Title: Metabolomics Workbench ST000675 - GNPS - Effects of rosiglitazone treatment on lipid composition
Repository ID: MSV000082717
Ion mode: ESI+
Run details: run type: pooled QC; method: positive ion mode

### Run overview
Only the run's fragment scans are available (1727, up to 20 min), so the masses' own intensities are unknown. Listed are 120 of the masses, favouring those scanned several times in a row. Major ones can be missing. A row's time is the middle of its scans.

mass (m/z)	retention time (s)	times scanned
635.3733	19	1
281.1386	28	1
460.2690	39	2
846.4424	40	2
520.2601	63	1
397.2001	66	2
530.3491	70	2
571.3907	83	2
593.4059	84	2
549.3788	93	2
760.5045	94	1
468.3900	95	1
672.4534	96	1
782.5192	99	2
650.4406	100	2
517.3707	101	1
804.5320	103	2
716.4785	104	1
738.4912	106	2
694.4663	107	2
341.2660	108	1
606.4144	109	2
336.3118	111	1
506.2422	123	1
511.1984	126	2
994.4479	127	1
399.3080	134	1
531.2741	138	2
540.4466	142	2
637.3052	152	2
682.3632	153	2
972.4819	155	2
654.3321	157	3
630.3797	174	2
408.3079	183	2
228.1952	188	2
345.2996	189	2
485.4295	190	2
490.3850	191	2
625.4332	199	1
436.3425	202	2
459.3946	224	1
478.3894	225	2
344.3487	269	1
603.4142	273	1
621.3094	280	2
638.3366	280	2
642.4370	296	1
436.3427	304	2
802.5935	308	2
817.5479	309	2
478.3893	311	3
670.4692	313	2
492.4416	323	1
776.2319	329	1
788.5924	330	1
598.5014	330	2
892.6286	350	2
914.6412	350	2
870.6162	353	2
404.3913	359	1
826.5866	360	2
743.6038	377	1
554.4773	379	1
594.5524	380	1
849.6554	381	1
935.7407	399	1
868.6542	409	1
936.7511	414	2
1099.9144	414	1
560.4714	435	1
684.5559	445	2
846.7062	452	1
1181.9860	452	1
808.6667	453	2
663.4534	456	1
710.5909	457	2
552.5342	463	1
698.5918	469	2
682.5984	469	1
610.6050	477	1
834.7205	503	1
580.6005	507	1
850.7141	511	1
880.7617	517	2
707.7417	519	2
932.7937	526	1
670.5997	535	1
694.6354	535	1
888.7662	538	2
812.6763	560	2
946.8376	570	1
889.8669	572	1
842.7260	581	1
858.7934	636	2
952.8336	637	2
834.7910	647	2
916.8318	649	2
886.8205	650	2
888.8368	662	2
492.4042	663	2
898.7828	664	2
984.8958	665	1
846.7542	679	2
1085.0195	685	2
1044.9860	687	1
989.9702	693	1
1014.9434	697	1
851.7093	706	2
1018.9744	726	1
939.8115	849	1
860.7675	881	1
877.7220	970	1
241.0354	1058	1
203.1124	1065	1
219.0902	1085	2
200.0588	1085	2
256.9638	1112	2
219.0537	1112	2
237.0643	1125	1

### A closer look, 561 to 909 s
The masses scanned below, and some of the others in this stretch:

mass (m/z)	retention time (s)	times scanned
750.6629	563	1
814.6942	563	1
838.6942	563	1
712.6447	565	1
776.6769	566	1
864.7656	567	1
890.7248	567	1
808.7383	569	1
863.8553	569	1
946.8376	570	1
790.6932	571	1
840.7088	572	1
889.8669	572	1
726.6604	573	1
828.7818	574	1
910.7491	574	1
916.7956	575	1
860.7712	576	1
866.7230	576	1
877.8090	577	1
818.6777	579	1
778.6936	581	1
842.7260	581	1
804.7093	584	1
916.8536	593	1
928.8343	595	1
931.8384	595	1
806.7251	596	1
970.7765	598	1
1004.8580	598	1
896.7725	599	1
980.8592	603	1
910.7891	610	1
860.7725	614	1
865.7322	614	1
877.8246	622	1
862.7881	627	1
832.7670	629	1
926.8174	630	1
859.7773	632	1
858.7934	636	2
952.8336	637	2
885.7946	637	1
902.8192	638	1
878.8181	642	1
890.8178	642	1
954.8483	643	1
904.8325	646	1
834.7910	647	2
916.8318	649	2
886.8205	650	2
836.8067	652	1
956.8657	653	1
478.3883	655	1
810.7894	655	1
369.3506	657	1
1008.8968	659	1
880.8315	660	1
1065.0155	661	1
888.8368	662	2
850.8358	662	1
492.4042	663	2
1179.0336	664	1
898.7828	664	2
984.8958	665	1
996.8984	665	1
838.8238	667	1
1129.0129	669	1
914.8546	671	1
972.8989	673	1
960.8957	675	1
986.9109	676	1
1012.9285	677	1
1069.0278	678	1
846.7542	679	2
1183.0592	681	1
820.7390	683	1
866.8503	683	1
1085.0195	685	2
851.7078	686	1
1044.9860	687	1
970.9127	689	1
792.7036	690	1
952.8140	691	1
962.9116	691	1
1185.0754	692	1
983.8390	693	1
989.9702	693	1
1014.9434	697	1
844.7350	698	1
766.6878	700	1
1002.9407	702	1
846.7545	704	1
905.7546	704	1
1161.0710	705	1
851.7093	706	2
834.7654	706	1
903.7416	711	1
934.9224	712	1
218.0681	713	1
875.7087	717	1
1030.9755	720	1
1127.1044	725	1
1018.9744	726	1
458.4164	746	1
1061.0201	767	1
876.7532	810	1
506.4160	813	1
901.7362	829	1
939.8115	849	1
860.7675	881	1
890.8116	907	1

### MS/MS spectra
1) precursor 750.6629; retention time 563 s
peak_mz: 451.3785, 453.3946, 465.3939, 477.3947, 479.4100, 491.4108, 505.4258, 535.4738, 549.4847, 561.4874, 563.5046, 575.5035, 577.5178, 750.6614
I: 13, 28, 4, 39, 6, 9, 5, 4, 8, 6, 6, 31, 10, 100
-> Level 3: TG 43:2 | C46H84O6 | [M+NH4]+.
Peak formulas, by exact mass: 750.6614: C46H88NO6+ precursor | 577.5178: C37H69O4+ | 575.5035: C37H67O4+ | 563.5046: C36H67O4+ | 561.4874: C36H65O4+ | 535.4738: C34H63O4+ | 505.4258: C32H57O4+ | 491.4108: C31H55O4+ | 479.4100: C30H55O4+ | 477.3947: C30H53O4+ | 465.3939: C29H53O4+ | 453.3946: C28H53O4+ | 451.3785: C28H51O4+

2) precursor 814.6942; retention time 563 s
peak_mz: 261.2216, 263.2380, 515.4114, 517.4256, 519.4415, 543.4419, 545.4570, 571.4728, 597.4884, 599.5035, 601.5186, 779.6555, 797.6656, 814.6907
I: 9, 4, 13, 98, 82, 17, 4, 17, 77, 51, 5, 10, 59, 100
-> triacylglycerol; TG 48:5; C51H88O6; [M+NH4]+.
Peak formulas, by exact mass: 814.6907: C51H92NO6+ precursor | 797.6656: C51H89O6+ (NH3 lost) | 779.6555: C51H87O5+ (H2O + NH3 lost) | 601.5186: C39H69O4+ | 599.5035: C39H67O4+ | 597.4884: C39H65O4+ | 571.4728: C37H63O4+ | 545.4570: C35H61O4+ | 543.4419: C35H59O4+ | 519.4415: C33H59O4+ | 517.4256: C33H57O4+ | 515.4114: C33H55O4+ | 263.2380: C18H31O+ | 261.2216: C18H29O+

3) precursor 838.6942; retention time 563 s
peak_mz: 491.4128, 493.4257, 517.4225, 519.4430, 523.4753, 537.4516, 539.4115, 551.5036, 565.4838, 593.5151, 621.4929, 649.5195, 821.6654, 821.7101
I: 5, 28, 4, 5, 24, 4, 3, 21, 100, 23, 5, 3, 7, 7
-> triacylglycerol; TG 50:7; C53H88O6; [M+NH4]+.
Peak formulas, by exact mass: 821.6654: C53H89O6+ (NH3 lost) | 621.4929: C41H65O4+ | 593.5151: C37H69O5+ | 565.4838: C35H65O5+ | 551.5036: C35H67O4+ | 537.4516: C33H61O5+ | 523.4753: C33H63O4+ | 519.4430: C33H59O4+ | 493.4257: C31H57O4+ | 491.4128: C31H55O4+

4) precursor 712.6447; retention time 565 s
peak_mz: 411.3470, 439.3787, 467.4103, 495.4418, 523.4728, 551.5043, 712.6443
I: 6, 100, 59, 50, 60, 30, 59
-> [M+NH4]+ of TG 40:0, C43H82O6 (rule-based lipid annotation). Sum composition; the individual chains are not resolved.
Peak formulas, by exact mass: 712.6443: C43H86NO6+ precursor | 551.5043: C35H67O4+ | 523.4728: C33H63O4+ | 495.4418: C31H59O4+ | 467.4103: C29H55O4+ | 439.3787: C27H51O4+ | 411.3470: C25H47O4+

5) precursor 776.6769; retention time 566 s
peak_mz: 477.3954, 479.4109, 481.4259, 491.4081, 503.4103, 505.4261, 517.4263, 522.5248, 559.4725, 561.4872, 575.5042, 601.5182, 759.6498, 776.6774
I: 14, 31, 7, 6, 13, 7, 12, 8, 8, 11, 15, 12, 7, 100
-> The ion is C48H90NO6+.
Peak formulas, by exact mass: 776.6774: C48H90NO6+ precursor | 759.6498: C48H87O6+ (NH3 lost) | 601.5182: C39H69O4+ | 575.5042: C37H67O4+ | 561.4872: C36H65O4+ | 559.4725: C36H63O4+ | 522.5248: C34H68NO2+ | 517.4263: C33H57O4+ | 505.4261: C32H57O4+ | 503.4103: C32H55O4+ | 491.4081: C31H55O4+ | 481.4259: C30H57O4+ | 479.4109: C30H55O4+ | 477.3954: C30H53O4+

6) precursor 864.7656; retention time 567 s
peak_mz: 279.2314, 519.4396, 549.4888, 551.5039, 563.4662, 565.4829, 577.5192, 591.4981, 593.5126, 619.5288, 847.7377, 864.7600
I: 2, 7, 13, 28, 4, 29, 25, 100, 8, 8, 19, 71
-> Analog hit: TG 49:1 | [M+NH4]+ | delta +27.9949 | +CO. (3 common, 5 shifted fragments) So [M+NH4]+ of C53H98O7. The formula is firmer than the structure.
Peak formulas, by exact mass: 864.7600: C53H102NO7+ precursor | 619.5288: C39H71O5+ | 593.5126: C37H69O5+ | 591.4981: C37H67O5+ | 577.5192: C37H69O4+ | 565.4829: C35H65O5+ | 563.4662: C35H63O5+ | 551.5039: C35H67O4+ | 549.4888: C35H65O4+

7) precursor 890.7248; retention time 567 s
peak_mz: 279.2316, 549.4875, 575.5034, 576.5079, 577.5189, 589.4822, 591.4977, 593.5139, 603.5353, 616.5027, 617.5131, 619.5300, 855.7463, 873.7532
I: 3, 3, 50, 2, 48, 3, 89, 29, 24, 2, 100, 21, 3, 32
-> Ion formula probably C57H96NO6+.
Peak formulas, by exact mass: 619.5300: C39H71O5+ | 617.5131: C39H69O5+ | 603.5353: C39H71O4+ | 593.5139: C37H69O5+ | 591.4977: C37H67O5+ | 577.5189: C37H69O4+ | 575.5034: C37H67O4+

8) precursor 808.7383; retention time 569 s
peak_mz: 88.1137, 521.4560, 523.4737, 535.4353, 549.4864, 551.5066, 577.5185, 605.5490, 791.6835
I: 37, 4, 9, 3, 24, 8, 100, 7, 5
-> The ion is C50H98NO6+. Class: Glycerolipids.
Peak formulas, by exact mass: 605.5490: C39H73O4+ | 577.5185: C37H69O4+ | 551.5066: C35H67O4+ | 549.4864: C35H65O4+ | 523.4737: C33H63O4+ | 521.4560: C33H61O4+

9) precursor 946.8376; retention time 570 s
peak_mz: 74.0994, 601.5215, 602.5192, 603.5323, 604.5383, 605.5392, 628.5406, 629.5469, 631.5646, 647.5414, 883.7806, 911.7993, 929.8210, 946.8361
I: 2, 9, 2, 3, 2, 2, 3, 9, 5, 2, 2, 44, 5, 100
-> Ion formula probably C59H110NO7+. What was isolated is the M+2 isotope of that ion.

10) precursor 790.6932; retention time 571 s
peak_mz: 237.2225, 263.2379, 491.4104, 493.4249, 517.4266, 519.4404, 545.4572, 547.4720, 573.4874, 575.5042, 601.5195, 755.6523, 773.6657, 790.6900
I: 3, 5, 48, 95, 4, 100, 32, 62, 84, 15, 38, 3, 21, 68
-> triacylglycerol; TG 46:3; C49H88O6; [M+NH4]+.
Peak formulas, by exact mass: 790.6900: C49H92NO6+ precursor | 773.6657: C49H89O6+ (NH3 lost) | 601.5195: C39H69O4+ | 575.5042: C37H67O4+ | 573.4874: C37H65O4+ | 547.4720: C35H63O4+ | 545.4572: C35H61O4+ | 519.4404: C33H59O4+ | 493.4249: C31H57O4+ | 491.4104: C31H55O4+ | 263.2379: C18H31O+

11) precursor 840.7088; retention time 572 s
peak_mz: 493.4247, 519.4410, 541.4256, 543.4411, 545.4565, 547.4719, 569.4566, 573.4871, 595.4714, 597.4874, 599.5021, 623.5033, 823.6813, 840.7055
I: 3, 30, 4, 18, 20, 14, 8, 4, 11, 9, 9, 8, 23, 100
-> Level 3: TG 50:6 | C53H90O6 | [M+NH4]+.
Peak formulas, by exact mass: 840.7055: C53H94NO6+ precursor | 823.6813: C53H91O6+ (NH3 lost) | 623.5033: C41H67O4+ | 599.5021: C39H67O4+ | 597.4874: C39H65O4+ | 595.4714: C39H63O4+ | 573.4871: C37H65O4+ | 569.4566: C37H61O4+ | 547.4719: C35H63O4+ | 545.4565: C35H61O4+ | 543.4411: C35H59O4+ | 541.4256: C35H57O4+ | 519.4410: C33H59O4+ | 493.4247: C31H57O4+

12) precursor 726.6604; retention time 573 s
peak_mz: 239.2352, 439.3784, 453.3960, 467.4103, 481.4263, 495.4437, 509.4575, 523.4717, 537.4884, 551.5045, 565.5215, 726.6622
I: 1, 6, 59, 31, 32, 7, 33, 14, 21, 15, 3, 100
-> [M+NH4]+ of TG 41:0, C44H84O6 (rule-based lipid annotation).
Peak formulas, by exact mass: 726.6622: C44H88NO6+ precursor | 565.5215: C36H69O4+ | 551.5045: C35H67O4+ | 537.4884: C34H65O4+ | 523.4717: C33H63O4+ | 509.4575: C32H61O4+ | 495.4437: C31H59O4+ | 481.4263: C30H57O4+ | 467.4103: C29H55O4+ | 453.3960: C28H53O4+ | 439.3784: C27H51O4+

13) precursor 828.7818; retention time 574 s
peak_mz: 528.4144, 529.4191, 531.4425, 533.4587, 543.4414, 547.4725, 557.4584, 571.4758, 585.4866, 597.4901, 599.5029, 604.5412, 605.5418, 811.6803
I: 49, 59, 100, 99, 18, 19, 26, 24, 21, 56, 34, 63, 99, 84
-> Formula: undetermined. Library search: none.

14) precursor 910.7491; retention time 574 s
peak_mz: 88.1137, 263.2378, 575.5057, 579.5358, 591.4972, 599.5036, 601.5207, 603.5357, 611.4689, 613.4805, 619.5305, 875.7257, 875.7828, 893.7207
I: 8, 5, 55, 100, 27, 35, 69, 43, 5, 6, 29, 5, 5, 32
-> Ion formula probably C57H100NO7+.
Peak formulas, by exact mass: 893.7207: C57H97O7+ (NH3 lost) | 619.5305: C39H71O5+ | 613.4805: C39H65O5+ | 611.4689: C39H63O5+ | 603.5357: C39H71O4+ | 601.5207: C39H69O4+ | 599.5036: C39H67O4+ | 591.4972: C37H67O5+ | 579.5358: C37H71O4+ | 575.5057: C37H67O4+ | 263.2378: C18H31O+

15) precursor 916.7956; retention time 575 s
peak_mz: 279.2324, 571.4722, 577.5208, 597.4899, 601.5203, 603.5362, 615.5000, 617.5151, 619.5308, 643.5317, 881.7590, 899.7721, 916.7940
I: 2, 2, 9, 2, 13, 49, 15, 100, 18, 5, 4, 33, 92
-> C57H106NO7+; most likely C57H102O7 as [M+NH4]+. No structure assigned. Class: Glycerolipids.
Peak formulas, by exact mass: 916.7940: C57H106NO7+ precursor | 899.7721: C57H103O7+ (NH3 lost) | 643.5317: C41H71O5+ | 619.5308: C39H71O5+ | 617.5151: C39H69O5+ | 615.5000: C39H67O5+ | 603.5362: C39H71O4+ | 601.5203: C39H69O4+ | 577.5208: C37H69O4+

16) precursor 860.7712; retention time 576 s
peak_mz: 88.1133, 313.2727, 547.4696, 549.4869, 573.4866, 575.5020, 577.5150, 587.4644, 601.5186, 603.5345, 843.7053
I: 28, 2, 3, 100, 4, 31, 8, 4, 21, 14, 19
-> The ion is C54H102NO6+. Class: Glycerolipids.
Peak formulas, by exact mass: 603.5345: C39H71O4+ | 601.5186: C39H69O4+ | 575.5020: C37H67O4+ | 549.4869: C35H65O4+

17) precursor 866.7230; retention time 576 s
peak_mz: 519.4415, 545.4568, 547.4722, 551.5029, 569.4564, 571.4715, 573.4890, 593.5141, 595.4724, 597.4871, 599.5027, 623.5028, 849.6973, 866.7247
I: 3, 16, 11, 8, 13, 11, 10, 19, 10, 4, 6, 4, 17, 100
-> Lipid: TG 52:7 (C55H92O6, [M+NH4]+).
Peak formulas, by exact mass: 866.7247: C55H96NO6+ precursor | 849.6973: C55H93O6+ (NH3 lost) | 623.5028: C41H67O4+ | 599.5027: C39H67O4+ | 597.4871: C39H65O4+ | 595.4724: C39H63O4+ | 593.5141: C37H69O5+ | 573.4890: C37H65O4+ | 571.4715: C37H63O4+ | 569.4564: C37H61O4+ | 551.5029: C35H67O4+ | 547.4722: C35H63O4+ | 545.4568: C35H61O4+ | 519.4415: C33H59O4+

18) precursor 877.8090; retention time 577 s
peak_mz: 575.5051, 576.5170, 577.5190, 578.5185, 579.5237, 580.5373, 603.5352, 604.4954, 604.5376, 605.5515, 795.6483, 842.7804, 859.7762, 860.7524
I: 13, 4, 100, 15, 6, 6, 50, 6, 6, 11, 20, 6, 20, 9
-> Ion formula probably C55H106NO6+.

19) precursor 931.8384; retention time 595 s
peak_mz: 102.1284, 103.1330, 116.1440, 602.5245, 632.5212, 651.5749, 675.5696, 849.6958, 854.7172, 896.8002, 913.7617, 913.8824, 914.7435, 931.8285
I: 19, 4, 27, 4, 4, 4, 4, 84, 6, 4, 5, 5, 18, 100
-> By mass alone: 116.1440 C7H18N+, 102.1284 C6H16N+. Formula: undetermined. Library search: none.

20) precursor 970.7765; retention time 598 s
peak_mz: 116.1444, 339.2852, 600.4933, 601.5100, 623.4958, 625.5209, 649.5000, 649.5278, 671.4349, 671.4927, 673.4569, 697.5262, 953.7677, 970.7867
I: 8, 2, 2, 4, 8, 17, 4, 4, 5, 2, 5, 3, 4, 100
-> Ion formula probably C63H102NO6+. What was isolated is the M+2 isotope of that ion.

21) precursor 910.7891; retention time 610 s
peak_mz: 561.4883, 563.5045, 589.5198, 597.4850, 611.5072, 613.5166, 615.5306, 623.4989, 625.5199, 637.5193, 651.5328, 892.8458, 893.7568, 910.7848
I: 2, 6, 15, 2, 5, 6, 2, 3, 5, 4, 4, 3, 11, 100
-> Lipid: TG 55:6 (C58H100O6, [M+NH4]+).
Peak formulas, by exact mass: 910.7848: C58H104NO6+ precursor | 893.7568: C58H101O6+ (NH3 lost) | 651.5328: C43H71O4+ | 637.5193: C42H69O4+ | 625.5199: C41H69O4+ | 611.5072: C40H67O4+ | 589.5198: C38H69O4+ | 563.5045: C36H67O4+ | 561.4883: C36H65O4+

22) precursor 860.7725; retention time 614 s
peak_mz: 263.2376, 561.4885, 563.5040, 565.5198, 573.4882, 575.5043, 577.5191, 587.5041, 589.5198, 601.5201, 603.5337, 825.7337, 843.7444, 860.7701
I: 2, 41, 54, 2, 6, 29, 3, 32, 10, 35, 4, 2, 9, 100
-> triacylglycerol; TG 51:3; C54H98O6; [M+NH4]+.
Peak formulas, by exact mass: 860.7701: C54H102NO6+ precursor | 843.7444: C54H99O6+ (NH3 lost) | 603.5337: C39H71O4+ | 601.5201: C39H69O4+ | 589.5198: C38H69O4+ | 587.5041: C38H67O4+ | 577.5191: C37H69O4+ | 575.5043: C37H67O4+ | 573.4882: C37H65O4+ | 563.5040: C36H67O4+ | 561.4885: C36H65O4+

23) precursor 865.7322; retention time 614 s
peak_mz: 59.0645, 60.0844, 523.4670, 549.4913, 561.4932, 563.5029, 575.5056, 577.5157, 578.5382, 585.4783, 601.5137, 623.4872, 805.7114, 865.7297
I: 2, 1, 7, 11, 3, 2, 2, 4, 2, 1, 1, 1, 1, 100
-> Comes out with scan 22, and together they fit one molecule, C54H98O6, as [M+NH4]+ there and [M+Na]+ here. So this ion is probably C54H98NaO6+.
Peak formulas, by exact mass: 865.7297: C54H98NaO6+ precursor | 578.5382: C39H71NaO+• | 577.5157: C35H70NaO4+ | 549.4913: C35H65O4+

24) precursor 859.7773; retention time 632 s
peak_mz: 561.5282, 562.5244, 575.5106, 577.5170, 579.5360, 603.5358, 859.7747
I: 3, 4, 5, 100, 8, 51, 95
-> Ion formula probably C55H103O6+. This ion alone may not settle the call.
Peak formulas, by exact mass: 859.7747: C55H103O6+ precursor | 603.5358: C39H71O4+ | 579.5360: C37H71O4+ | 577.5170: C37H69O4+

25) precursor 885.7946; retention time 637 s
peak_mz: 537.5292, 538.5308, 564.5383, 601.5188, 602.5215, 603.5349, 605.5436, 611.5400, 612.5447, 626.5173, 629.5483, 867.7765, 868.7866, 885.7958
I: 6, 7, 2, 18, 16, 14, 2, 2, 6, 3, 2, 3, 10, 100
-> C57H105O6+; most likely C57H104O6 as [M+H]+. No structure assigned. Class: Glycerolipids.
Peak formulas, by exact mass: 885.7958: C57H105O6+ precursor | 868.7866: C57H104O5+• | 629.5483: C41H73O4+ | 611.5400: C41H71O3+ | 603.5349: C39H71O4+ | 601.5188: C39H69O4+

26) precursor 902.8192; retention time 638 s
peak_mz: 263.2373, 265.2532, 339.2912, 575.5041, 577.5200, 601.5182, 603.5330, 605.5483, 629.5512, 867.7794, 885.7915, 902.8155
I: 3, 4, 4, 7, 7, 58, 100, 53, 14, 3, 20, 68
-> Comes out with scan 25, and the two masses fit one molecule, C57H104O6, as [M+H]+ there and [M+NH4]+ here. Level 3: TG 54:3 | C57H104O6 | [M+NH4]+.
Peak formulas, by exact mass: 902.8155: C57H108NO6+ precursor | 885.7915: C57H105O6+ (NH3 lost) | 629.5512: C41H73O4+ | 605.5483: C39H73O4+ | 603.5330: C39H71O4+ | 601.5182: C39H69O4+ | 577.5200: C37H69O4+ | 575.5041: C37H67O4+ | 265.2532: C18H33O+

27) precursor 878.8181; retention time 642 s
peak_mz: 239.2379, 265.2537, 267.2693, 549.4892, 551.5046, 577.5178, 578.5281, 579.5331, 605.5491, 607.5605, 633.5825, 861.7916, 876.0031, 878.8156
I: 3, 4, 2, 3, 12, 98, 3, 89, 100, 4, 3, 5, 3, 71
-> Level 3: TG 52:1 | C55H104O6 | [M+NH4]+. Sum composition; the individual chains are not resolved.
Peak formulas, by exact mass: 878.8156: C55H108NO6+ precursor | 861.7916: C55H105O6+ (NH3 lost) | 605.5491: C39H73O4+ | 579.5331: C37H71O4+ | 577.5178: C37H69O4+ | 551.5046: C35H67O4+ | 265.2537: C18H33O+

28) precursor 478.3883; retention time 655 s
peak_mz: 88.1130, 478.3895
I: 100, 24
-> Ion formula probably C29H52NO4+. This scan alone may not settle the call.
Peak formulas, by exact mass: 478.3895: C29H52NO4+ precursor | 88.1130: C5H14N+

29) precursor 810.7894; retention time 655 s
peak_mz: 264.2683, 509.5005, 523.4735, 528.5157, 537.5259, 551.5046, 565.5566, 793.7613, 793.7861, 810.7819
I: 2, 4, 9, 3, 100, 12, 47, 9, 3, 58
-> Formula: undetermined. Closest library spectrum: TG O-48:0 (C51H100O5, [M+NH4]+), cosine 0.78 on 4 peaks; too weak to name it.

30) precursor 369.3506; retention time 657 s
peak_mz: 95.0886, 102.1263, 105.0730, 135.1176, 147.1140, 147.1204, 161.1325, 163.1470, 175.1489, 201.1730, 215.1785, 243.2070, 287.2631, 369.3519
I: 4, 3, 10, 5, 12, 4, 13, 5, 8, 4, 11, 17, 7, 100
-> Ion formula probably C27H45+.

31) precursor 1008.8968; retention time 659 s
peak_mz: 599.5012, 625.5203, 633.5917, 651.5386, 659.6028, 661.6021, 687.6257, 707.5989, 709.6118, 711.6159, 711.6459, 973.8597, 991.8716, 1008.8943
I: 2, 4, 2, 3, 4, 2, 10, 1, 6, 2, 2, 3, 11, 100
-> The ion is C65H118NO6+. Class: Glycerolipids.
Peak formulas, by exact mass: 1008.8943: C65H118NO6+ precursor | 991.8716: C65H115O6+ (NH3 lost) | 973.8597: C65H113O5+ (H2O + NH3 lost) | 709.6118: C47H81O4+ | 707.5989: C47H79O4+ | 661.6021: C42H79NO4+• | 651.5386: C43H71O4+ | 625.5203: C41H69O4+

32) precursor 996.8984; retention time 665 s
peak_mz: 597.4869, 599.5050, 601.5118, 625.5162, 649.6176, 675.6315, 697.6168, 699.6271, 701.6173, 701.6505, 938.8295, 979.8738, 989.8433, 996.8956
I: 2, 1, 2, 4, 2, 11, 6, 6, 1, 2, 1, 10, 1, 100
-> Level 3: TG 61:5 | C64H114O6 | [M+NH4]+.
Peak formulas, by exact mass: 996.8956: C64H118NO6+ precursor | 979.8738: C64H115O6+ (NH3 lost) | 938.8295: C61H110O6+• | 701.6505: C46H85O4+ | 699.6271: C46H83O4+ | 697.6168: C46H81O4+ | 675.6315: C44H83O4+ | 601.5118: C38H67NO4+• | 599.5050: C39H67O4+ | 597.4869: C39H65O4+

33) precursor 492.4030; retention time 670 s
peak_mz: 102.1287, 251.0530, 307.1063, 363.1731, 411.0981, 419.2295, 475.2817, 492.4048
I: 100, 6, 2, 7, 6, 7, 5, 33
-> Ion formula probably C30H54NO4+. This scan alone may not settle the call.

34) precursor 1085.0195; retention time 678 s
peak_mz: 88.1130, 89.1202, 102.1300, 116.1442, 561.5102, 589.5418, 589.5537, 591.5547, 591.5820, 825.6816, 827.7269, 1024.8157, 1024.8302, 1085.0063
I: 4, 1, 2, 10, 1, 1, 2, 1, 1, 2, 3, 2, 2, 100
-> Ion formula probably C70H134NO6+. This scan alone may not settle the call.

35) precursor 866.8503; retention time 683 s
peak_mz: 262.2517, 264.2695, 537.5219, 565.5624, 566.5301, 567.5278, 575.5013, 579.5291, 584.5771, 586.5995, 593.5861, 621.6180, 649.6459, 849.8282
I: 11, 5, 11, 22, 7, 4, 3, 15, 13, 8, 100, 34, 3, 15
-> Mass differences fit NH3 to 849.8282. Formula: undetermined. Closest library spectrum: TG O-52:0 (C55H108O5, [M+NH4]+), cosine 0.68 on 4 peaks; too weak to name it.

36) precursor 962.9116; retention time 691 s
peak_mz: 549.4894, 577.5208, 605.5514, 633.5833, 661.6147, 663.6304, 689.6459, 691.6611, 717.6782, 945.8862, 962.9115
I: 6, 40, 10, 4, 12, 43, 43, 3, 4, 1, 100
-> [M+NH4]+ of TG 58:1, C61H116O6 (rule-based lipid annotation).
Peak formulas, by exact mass: 962.9115: C61H120NO6+ precursor | 717.6782: C47H89O4+ | 691.6611: C45H87O4+ | 689.6459: C45H85O4+ | 663.6304: C43H83O4+ | 661.6147: C43H81O4+ | 633.5833: C41H77O4+ | 605.5514: C39H73O4+ | 577.5208: C37H69O4+ | 549.4894: C35H65O4+

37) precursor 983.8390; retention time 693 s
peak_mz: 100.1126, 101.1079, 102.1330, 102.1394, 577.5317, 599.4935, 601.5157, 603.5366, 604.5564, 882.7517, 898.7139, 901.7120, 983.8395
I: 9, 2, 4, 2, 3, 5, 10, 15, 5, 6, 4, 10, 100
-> Appears at about the same time as scan 36, and together they fit one molecule, C61H116O6, as [M+NH4]+ there and [M+K]+ here. The ion is then C61H116KO6+.

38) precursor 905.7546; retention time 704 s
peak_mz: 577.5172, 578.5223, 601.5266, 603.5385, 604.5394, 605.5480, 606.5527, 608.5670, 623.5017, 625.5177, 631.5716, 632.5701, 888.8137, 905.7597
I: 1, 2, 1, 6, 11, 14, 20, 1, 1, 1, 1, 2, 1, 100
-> Ion formula probably C59H101O6+. This ion alone may not settle the call.

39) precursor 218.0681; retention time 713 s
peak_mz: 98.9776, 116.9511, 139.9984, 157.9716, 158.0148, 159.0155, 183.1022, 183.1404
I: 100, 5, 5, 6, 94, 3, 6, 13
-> Reads as calcium adduct ion (CaC5H17NO4Na+).

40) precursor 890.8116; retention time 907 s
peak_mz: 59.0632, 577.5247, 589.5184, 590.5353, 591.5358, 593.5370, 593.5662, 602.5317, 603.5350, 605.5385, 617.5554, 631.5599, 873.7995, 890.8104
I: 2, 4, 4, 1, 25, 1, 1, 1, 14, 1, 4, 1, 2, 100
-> C56H104O6, [M+NH4]+: TG 53:2 or an isomer (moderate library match).
Peak formulas, by exact mass: 890.8104: C56H108NO6+ precursor | 617.5554: C40H73O4+ | 603.5350: C39H71O4+ | 591.5358: C38H71O4+ | 589.5184: C38H69O4+

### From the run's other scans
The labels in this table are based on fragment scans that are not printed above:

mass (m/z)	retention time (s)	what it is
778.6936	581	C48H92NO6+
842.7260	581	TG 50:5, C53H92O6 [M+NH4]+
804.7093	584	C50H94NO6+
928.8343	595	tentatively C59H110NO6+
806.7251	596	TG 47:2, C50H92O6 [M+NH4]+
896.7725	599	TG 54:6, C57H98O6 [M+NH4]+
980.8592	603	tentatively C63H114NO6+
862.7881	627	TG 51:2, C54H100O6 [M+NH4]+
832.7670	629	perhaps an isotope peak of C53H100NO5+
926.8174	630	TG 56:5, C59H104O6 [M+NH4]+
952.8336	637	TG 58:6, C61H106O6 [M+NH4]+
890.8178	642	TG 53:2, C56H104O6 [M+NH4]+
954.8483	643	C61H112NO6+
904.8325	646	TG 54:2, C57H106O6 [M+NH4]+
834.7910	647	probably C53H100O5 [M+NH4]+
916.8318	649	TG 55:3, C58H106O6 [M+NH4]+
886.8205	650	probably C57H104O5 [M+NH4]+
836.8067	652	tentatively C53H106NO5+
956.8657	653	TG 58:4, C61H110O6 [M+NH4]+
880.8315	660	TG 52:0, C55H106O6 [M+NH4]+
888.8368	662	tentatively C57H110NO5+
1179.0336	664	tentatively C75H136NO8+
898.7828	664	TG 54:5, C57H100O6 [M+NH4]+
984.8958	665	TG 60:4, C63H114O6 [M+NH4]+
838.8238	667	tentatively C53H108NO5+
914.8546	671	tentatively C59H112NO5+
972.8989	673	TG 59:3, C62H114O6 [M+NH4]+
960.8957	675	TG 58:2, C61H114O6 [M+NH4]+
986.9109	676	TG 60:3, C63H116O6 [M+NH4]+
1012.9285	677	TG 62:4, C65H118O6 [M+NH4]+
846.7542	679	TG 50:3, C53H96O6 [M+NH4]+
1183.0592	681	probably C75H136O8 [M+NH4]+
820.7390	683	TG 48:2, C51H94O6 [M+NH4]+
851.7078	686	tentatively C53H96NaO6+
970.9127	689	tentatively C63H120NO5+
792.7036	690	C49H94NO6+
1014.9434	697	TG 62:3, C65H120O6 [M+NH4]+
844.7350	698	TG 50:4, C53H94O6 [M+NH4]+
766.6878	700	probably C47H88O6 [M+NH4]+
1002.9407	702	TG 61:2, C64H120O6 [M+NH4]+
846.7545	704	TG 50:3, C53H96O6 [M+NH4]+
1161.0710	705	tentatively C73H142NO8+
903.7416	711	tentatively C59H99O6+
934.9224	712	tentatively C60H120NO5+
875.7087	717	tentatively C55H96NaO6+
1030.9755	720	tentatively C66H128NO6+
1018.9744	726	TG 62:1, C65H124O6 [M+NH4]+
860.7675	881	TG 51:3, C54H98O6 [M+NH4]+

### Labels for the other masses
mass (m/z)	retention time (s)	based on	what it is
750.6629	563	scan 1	TG 43:2, C46H84O6 [M+NH4]+
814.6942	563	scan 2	TG 48:5, C51H88O6 [M+NH4]+
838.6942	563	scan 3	TG 50:7, C53H88O6 [M+NH4]+
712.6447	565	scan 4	TG 40:0, C43H82O6 [M+NH4]+
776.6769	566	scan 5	C48H90NO6+
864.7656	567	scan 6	probably C53H98O7 [M+NH4]+
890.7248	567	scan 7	tentatively C57H96NO6+
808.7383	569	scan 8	C50H98NO6+
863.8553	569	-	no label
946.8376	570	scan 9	perhaps an isotope peak of C59H110NO7+
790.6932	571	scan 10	TG 46:3, C49H88O6 [M+NH4]+
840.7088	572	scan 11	TG 50:6, C53H90O6 [M+NH4]+
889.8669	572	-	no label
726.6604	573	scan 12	TG 41:0, C44H84O6 [M+NH4]+
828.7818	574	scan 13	no label
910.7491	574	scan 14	tentatively C57H100NO7+
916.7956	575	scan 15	probably C57H102O7 [M+NH4]+
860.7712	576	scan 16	C54H102NO6+
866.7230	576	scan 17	TG 52:7, C55H92O6 [M+NH4]+
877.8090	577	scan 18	perhaps an isotope peak of C55H106NO6+
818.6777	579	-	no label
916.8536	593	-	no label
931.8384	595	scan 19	no label
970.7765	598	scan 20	perhaps an isotope peak of C63H102NO6+
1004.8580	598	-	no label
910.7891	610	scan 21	TG 55:6, C58H100O6 [M+NH4]+
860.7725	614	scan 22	TG 51:3, C54H98O6 [M+NH4]+
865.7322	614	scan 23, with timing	probably [M+Na]+ of the molecule that gives 860.7725 (TG 51:3)
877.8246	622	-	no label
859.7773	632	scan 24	tentatively C55H103O6+
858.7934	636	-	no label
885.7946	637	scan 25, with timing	probably [M+H]+ of the molecule that gives 902.8192 (TG 54:3)
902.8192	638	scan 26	TG 54:3, C57H104O6 [M+NH4]+
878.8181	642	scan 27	TG 52:1, C55H104O6 [M+NH4]+
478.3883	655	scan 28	tentatively C29H52NO4+
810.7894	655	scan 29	no label
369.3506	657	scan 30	tentatively C27H45+
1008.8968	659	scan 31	C65H118NO6+
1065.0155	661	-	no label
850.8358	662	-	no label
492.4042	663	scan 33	tentatively C30H54NO4+
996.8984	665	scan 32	TG 61:5, C64H114O6 [M+NH4]+
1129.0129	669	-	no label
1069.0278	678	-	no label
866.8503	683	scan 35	no label
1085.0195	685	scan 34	tentatively C70H134NO6+
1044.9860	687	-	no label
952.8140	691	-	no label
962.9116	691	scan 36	TG 58:1, C61H116O6 [M+NH4]+
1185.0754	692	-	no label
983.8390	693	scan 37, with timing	probably [M+K]+ of the molecule that gives 962.9116 (TG 58:1)
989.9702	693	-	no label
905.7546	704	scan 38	tentatively C59H101O6+
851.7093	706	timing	probably [M+Na]+ of the molecule that gives 846.7545 (TG 50:3)
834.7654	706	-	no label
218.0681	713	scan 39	probably a calcium adduct ion
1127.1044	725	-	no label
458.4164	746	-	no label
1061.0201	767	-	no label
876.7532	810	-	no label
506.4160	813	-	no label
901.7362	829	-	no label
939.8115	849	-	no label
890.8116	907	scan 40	tentatively TG 53:2 or an isomer, C56H104O6 [M+NH4]+

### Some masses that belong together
- At 614 s, 2 masses probably come from one molecule, TG 51:3 (C54H98O6): 860.7725 [M+NH4]+ and 865.7322 [M+Na]+.
- At 638 s, 2 masses probably come from one molecule, TG 54:3 (C57H104O6): 902.8192 [M+NH4]+ and 885.7946 [M+H]+.
- At 691 s, 2 masses probably come from one molecule, TG 58:1 (C61H116O6): 962.9116 [M+NH4]+ and 983.8390 [M+K]+.
- At 704 s, 2 masses probably come from one molecule, TG 50:3 (C53H96O6): 846.7545 [M+NH4]+ and 851.7093 [M+Na]+.